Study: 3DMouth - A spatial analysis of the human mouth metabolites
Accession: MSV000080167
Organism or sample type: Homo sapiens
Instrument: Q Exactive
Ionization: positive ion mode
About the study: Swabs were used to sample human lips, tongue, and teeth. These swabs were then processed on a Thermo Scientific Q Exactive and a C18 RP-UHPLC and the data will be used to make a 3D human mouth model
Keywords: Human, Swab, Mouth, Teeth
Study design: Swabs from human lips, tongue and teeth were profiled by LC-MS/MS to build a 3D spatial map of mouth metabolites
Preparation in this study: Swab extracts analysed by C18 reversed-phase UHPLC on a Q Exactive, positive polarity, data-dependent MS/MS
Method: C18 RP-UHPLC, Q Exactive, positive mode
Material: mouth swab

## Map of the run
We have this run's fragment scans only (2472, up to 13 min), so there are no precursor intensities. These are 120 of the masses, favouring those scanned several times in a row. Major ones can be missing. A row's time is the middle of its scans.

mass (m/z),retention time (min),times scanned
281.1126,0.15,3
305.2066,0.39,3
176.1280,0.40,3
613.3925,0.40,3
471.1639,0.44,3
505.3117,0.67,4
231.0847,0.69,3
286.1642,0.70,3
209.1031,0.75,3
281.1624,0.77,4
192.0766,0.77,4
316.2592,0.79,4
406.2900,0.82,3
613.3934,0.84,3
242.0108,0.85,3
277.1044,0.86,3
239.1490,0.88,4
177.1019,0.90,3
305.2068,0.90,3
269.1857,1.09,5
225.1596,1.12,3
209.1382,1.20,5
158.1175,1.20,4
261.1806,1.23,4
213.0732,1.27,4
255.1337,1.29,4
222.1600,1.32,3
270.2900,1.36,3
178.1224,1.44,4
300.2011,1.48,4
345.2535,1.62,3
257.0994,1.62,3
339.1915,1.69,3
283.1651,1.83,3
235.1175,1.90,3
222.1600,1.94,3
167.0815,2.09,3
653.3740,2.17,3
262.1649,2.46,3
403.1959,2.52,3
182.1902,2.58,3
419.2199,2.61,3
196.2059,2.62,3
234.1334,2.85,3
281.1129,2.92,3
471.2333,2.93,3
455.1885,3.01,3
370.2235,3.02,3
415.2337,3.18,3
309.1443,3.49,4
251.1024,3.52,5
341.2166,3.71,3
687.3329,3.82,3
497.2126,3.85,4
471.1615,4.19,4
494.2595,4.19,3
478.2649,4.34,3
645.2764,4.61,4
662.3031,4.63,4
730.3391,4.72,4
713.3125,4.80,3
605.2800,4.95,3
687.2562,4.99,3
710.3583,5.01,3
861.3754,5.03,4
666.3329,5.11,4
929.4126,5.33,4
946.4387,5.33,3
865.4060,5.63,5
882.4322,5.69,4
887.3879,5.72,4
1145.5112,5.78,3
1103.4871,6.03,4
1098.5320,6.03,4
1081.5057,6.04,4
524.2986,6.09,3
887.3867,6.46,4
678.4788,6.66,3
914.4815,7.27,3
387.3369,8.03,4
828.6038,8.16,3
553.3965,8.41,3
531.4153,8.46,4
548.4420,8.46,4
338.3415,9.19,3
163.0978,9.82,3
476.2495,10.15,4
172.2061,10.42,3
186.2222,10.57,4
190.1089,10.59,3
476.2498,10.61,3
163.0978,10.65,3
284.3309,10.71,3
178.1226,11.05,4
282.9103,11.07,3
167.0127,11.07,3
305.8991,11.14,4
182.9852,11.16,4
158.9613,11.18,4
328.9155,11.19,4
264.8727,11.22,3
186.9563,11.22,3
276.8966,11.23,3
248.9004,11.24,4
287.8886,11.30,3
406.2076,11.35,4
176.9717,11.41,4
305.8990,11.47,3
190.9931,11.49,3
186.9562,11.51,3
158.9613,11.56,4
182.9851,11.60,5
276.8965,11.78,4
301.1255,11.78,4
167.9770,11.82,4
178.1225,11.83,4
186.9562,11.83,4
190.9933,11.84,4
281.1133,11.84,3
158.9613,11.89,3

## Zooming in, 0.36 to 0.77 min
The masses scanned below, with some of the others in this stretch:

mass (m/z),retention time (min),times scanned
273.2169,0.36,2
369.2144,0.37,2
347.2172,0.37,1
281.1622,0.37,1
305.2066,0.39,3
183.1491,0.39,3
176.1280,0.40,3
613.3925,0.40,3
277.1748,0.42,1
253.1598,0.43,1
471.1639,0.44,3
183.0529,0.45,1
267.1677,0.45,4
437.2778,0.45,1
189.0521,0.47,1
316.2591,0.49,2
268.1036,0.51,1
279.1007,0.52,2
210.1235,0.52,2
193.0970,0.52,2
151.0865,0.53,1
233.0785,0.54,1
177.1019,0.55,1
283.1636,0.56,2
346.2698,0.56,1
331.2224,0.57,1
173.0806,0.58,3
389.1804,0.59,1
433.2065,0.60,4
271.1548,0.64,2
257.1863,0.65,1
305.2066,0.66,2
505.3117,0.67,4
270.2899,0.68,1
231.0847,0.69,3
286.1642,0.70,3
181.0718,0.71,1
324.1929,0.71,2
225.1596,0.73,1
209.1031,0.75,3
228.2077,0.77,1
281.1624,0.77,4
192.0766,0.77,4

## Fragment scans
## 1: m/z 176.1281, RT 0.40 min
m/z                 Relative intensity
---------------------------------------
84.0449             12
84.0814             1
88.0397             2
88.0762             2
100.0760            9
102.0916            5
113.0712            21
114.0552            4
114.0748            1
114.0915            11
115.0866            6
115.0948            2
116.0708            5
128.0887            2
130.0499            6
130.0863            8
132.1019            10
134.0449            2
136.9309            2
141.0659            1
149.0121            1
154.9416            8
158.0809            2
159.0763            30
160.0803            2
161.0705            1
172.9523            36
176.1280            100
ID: Tentative composition C8H18NO3+.

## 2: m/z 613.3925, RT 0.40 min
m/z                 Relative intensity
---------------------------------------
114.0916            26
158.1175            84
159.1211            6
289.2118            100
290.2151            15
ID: Formula candidates: C28H57N2O12+ 0.57. Assuming C28H57N2O12+: fragments: 289.2118 C14H29N2O4+, 158.1175 C8H16NO2+, 114.0916 C6H12NO+.

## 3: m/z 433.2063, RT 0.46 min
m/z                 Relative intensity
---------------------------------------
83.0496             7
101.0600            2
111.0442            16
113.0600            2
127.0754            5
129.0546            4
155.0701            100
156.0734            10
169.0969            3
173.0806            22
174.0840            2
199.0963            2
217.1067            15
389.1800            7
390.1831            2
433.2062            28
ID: [M+H]+ of C20H32O10; best candidate, uncertain: 1,4,7,14,17,20-hexaoxacyclohexacosane-8,13,21,26-tetrone, O=C1CCCCC(=O)OCCOCCOC(=O)CCCCC(=O)OCCOCCO1.
Candidates for C20H32O10 [M+H]+, with the chance of each: 67% 1,4,7,14,17,20-hexaoxacyclohexacosane-8,13,21,26-tetrone, O=C1CCCCC(=O)OCCOCCOC(=O)CCCCC(=O)OCCOCCO1 | 33% other
Fragment ions: m/z 433.2062 C20H33O10+ (precursor) | m/z 389.1800 C18H29O9+ | m/z 217.1067 C10H17O5+ | m/z 173.0806 C8H13O4+ | m/z 129.0546 C6H9O3+ | m/z 127.0754 C7H11O2+ | m/z 111.0442 C6H7O2+ | m/z 83.0496 C5H7O+

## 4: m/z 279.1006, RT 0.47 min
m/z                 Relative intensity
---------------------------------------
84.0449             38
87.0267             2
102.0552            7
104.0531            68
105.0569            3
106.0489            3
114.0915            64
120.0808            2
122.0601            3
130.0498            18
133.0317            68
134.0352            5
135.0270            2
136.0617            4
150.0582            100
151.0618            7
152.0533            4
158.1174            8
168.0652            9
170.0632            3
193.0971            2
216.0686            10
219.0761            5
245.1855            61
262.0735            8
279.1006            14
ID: Level 3: C10H18N2O5S | [M+H]+ | gamma-Glutamylmethionine or isomer | CSCCC(NC(=O)CCC(N)C(=O)O)C(=O)O. Belongs to Organic acids and derivatives / Carboxylic acids and derivatives.
Fragment ions: m/z 279.1006 C10H19N2O5S+ (precursor) | m/z 262.0735 C10H16NO5S+ | m/z 216.0686 C9H14NO3S+ | m/z 170.0632 C8H12NOS+ | m/z 168.0652 C8H10NO3+ | m/z 150.0582 C5H12NO2S+ | m/z 133.0317 C5H9O2S+ | m/z 130.0498 C5H8NO3+ | m/z 122.0601 C7H8NO+ | m/z 104.0531 C4H10NS+ | m/z 102.0552 C4H8NO2+ | m/z 87.0267 C4H7S+ | m/z 84.0449 C4H6NO+

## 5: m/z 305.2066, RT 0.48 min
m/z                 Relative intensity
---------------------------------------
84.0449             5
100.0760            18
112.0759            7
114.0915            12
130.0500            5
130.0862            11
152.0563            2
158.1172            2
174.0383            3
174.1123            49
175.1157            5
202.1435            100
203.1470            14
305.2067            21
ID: Formula candidates: C14H29N2O5+ 0.19. Low-mass fragments fit 84.0449 C4H6NO+.

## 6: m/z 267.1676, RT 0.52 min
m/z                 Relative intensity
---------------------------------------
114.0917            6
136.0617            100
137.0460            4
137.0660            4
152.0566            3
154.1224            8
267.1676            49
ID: Formula candidates: C14H23N2O3+ 0.24.

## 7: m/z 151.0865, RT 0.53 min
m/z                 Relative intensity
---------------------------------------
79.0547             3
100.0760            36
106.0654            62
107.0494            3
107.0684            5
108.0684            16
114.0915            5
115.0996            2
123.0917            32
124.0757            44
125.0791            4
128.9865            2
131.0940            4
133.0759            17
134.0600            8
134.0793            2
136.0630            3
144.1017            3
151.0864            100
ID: Composition C8H11N2O+; not identified further.
Fragment ions: m/z 151.0864 C8H11N2O+ (precursor) | m/z 134.0600 C8H8NO+ | m/z 133.0759 C8H9N2+ | m/z 124.0757 C7H10NO+ | m/z 123.0917 C7H11N2+ | m/z 107.0494 C7H7O+ | m/z 106.0654 C7H8N+ | m/z 79.0547 C6H7+

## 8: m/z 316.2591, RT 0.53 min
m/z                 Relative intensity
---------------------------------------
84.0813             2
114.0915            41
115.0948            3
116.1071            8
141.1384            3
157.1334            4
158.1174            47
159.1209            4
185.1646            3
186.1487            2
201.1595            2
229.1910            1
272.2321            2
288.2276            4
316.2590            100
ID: Formula candidates: C16H34N3O3+ 0.20. Low-mass fragments fit 141.1384 C8H17N2+.

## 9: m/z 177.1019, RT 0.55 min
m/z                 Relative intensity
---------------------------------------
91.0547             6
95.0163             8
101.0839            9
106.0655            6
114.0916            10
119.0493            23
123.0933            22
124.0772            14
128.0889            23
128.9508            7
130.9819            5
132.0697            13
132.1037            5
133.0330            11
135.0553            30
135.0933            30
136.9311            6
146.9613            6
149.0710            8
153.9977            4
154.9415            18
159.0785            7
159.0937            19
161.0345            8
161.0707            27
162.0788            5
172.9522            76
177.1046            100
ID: Ion C10H13N2O+, likely [M+H]+ of C10H12N2O; structure open.
Fragment ions: m/z 177.1046 C10H13N2O+ (precursor) | m/z 161.0707 C9H9N2O+ | m/z 159.0937 C10H11N2+ | m/z 149.0710 C8H9N2O+ | m/z 135.0933 C8H11N2+ | m/z 135.0553 C7H7N2O+ | m/z 124.0772 C7H10NO+ | m/z 123.0933 C7H11N2+ | m/z 119.0493 C8H7O+ | m/z 106.0655 C7H8N+ | m/z 91.0547 C7H7+

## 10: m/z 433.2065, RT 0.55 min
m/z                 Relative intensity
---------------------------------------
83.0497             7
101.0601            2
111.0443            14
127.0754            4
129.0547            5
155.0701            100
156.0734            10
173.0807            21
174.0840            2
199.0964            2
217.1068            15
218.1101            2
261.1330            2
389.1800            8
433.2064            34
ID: [M+H]+ of C20H32O10; best candidate, uncertain: 1,4,7,14,17,20-hexaoxacyclohexacosane-8,13,21,26-tetrone, O=C1CCCCC(=O)OCCOCCOC(=O)CCCCC(=O)OCCOCCO1. Likely class: Carboxylic acids and derivatives.
Candidates for C20H32O10 [M+H]+, with the chance of each: 67% 1,4,7,14,17,20-hexaoxacyclohexacosane-8,13,21,26-tetrone, O=C1CCCCC(=O)OCCOCCOC(=O)CCCCC(=O)OCCOCCO1 | 33% other
Fragment ions: m/z 433.2064 C20H33O10+ (precursor) | m/z 389.1800 C18H29O9+ | m/z 217.1068 C10H17O5+ | m/z 173.0807 C8H13O4+ | m/z 129.0547 C6H9O3+ | m/z 127.0754 C7H11O2+ | m/z 111.0443 C6H7O2+ | m/z 83.0497 C5H7O+

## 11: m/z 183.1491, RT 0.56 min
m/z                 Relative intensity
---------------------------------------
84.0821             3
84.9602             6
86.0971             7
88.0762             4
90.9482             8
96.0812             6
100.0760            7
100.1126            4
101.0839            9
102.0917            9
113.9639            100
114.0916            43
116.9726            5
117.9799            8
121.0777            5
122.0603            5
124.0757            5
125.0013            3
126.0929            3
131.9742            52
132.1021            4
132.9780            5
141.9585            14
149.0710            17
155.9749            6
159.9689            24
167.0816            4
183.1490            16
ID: Composition C10H19N2O+; not identified further. A better scan would help confirm this. Much of the strong signal is not assigned to this ion.

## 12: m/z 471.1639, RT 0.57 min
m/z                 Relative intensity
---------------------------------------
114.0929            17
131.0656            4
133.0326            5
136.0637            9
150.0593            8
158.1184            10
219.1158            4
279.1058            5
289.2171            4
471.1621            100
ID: Composition C20H32KO10+; not identified further. This ion alone may not settle the call.

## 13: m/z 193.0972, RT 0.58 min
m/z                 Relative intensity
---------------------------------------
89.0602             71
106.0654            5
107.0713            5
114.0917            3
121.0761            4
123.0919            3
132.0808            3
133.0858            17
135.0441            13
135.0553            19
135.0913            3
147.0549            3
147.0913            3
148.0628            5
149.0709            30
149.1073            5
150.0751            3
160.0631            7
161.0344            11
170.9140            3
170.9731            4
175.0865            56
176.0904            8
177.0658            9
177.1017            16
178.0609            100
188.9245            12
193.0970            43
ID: Ion C10H13N2O2+, likely [M+H]+ of C10H12N2O2; structure open.
Fragment ions: m/z 193.0970 C10H13N2O2+ (precursor) | m/z 177.0658 C9H9N2O2+ | m/z 175.0865 C10H11N2O+ | m/z 149.1073 C9H13N2+ | m/z 149.0709 C8H9N2O+ | m/z 135.0553 C7H7N2O+ | m/z 135.0441 C8H7O2+ | m/z 106.0654 C7H8N+

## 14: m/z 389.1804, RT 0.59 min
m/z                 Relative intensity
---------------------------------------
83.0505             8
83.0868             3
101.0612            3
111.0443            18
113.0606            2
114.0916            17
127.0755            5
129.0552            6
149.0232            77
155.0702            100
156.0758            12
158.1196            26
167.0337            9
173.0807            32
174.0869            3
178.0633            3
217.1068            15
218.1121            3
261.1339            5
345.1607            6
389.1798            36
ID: [M+H]+ of C18H28O9; best candidate, uncertain: 1,4,7,14,17-pentaoxacyclotricosane-8,13,18,23-tetrone, O=C1CCCCC(=O)OCCOC(=O)CCCCC(=O)OCCOCCO1.
Candidates for C18H28O9 [M+H]+, with the chance of each: 64% 1,4,7,14,17-pentaoxacyclotricosane-8,13,18,23-tetrone, O=C1CCCCC(=O)OCCOC(=O)CCCCC(=O)OCCOCCO1 | 36% other
Fragment ions: m/z 389.1798 C18H29O9+ (precursor) | m/z 261.1339 C12H21O6+ | m/z 217.1068 C10H17O5+ | m/z 173.0807 C8H13O4+ | m/z 167.0337 C8H7O4+ | m/z 149.0232 C8H5O3+ | m/z 129.0552 C6H9O3+ | m/z 127.0755 C7H11O2+ | m/z 111.0443 C6H7O2+ | m/z 83.0505 C5H7O+

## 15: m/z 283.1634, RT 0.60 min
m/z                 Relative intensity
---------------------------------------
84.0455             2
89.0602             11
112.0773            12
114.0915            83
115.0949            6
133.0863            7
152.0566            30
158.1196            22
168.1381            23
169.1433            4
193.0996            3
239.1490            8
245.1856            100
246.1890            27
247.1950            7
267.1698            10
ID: Tentative composition C12H24N2NaO4+. This ion alone may not settle the call.
Fragment ions: m/z 168.1381 C10H18NO+ | m/z 133.0863 C6H13O3+ | m/z 114.0915 C6H12NO+ | m/z 112.0773 C6H10NO+ | m/z 89.0602 C4H9O2+

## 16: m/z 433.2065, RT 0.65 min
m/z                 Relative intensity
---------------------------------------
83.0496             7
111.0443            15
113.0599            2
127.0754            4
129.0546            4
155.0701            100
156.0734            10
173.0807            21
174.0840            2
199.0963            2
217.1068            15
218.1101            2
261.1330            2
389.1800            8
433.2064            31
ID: [M+H]+ of C20H32O10; best candidate, uncertain: 1,4,7,14,17,20-hexaoxacyclohexacosane-8,13,21,26-tetrone, O=C1CCCCC(=O)OCCOCCOC(=O)CCCCC(=O)OCCOCCO1. Likely class: Carboxylic acids and derivatives.
Candidates for C20H32O10 [M+H]+, with the chance of each: 67% 1,4,7,14,17,20-hexaoxacyclohexacosane-8,13,21,26-tetrone, O=C1CCCCC(=O)OCCOCCOC(=O)CCCCC(=O)OCCOCCO1 | 33% other
Fragment ions: m/z 433.2064 C20H33O10+ (precursor) | m/z 389.1800 C18H29O9+ | m/z 217.1068 C10H17O5+ | m/z 173.0807 C8H13O4+ | m/z 129.0546 C6H9O3+ | m/z 127.0754 C7H11O2+ | m/z 111.0443 C6H7O2+ | m/z 83.0496 C5H7O+

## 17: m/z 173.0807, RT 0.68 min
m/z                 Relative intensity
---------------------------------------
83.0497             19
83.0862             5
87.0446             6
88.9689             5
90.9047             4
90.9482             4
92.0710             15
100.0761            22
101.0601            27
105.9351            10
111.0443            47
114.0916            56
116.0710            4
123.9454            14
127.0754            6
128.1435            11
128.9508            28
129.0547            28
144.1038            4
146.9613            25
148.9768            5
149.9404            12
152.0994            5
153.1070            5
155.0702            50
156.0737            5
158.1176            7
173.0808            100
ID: Tentative composition C8H13O4+.

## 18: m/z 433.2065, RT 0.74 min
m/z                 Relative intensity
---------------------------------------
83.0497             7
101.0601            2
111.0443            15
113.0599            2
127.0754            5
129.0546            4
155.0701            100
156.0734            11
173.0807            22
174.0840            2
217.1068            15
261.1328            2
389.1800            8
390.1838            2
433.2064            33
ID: [M+H]+ of C20H32O10; best candidate, uncertain: 1,4,7,14,17,20-hexaoxacyclohexacosane-8,13,21,26-tetrone, O=C1CCCCC(=O)OCCOCCOC(=O)CCCCC(=O)OCCOCCO1. Likely class: Carboxylic acids and derivatives.
Candidates for C20H32O10 [M+H]+, with the chance of each: 67% 1,4,7,14,17,20-hexaoxacyclohexacosane-8,13,21,26-tetrone, O=C1CCCCC(=O)OCCOCCOC(=O)CCCCC(=O)OCCOCCO1 | 33% other
Fragment ions: m/z 433.2064 C20H33O10+ (precursor) | m/z 389.1800 C18H29O9+ | m/z 217.1068 C10H17O5+ | m/z 173.0807 C8H13O4+ | m/z 129.0546 C6H9O3+ | m/z 127.0754 C7H11O2+ | m/z 111.0443 C6H7O2+ | m/z 83.0497 C5H7O+

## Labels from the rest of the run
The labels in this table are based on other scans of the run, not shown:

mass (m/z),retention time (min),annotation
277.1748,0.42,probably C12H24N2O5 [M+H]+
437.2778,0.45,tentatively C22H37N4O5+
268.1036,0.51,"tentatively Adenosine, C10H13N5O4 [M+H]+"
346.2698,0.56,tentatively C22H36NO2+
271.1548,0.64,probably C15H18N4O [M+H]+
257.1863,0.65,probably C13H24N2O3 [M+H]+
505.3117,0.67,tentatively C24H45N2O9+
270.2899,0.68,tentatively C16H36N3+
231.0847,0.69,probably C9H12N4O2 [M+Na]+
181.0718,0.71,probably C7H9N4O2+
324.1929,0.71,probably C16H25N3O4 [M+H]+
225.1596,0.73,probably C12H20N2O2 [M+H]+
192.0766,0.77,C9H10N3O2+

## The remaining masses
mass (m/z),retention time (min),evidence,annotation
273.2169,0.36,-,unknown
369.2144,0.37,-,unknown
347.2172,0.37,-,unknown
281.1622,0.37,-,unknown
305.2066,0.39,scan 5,unknown
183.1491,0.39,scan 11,probably C10H19N2O+ (the spectrum may be mixed)
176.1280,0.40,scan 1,tentatively C8H18NO3+
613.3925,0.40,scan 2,unknown
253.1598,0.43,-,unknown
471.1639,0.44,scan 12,probably C20H32KO10+
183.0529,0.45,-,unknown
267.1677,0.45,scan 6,unknown
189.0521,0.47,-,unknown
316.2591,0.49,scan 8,unknown
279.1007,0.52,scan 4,"tentatively gamma-Glutamylmethionine or an isomer, C10H18N2O5S [M+H]+"
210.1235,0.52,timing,probably [M+NH4]+ of the molecule that gives 193.0970 (C10H12N2O2)
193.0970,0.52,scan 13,probably C10H12N2O2 [M+H]+
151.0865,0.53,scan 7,C8H11N2O+
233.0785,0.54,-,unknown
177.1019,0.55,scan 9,probably C10H12N2O [M+H]+
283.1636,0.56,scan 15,tentatively C12H24N2NaO4+
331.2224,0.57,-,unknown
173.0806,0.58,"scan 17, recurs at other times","tentatively C8H13O4+ (perhaps background, or a peak's tail)"
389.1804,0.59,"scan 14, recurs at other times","tentatively 1,4,7,14,17-pentaoxacyclotricosane-8,13,18,23-tetrone, C18H28O9 [M+H]+, usually a lab contaminant (perhaps background, or a peak's tail)"
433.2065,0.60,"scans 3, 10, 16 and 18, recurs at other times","tentatively 1,4,7,14,17,20-hexaoxacyclohexacosane-8,13,21,26-tetrone, C20H32O10 [M+H]+, usually a lab contaminant (perhaps background, or a peak's tail)"
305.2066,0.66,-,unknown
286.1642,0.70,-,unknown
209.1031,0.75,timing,probably [M+H]+ of the molecule that gives 231.0847 (C9H12N4O2)
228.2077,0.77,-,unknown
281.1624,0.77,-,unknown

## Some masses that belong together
- At 0.52 min, 2 masses probably come from one molecule, C10H12N2O2: 193.0970 [M+H]+ and 210.1235 [M+NH4]+.
- At 0.69 min, 2 masses probably come from one molecule, C9H12N4O2: 231.0847 [M+Na]+ and 209.1031 [M+H]+.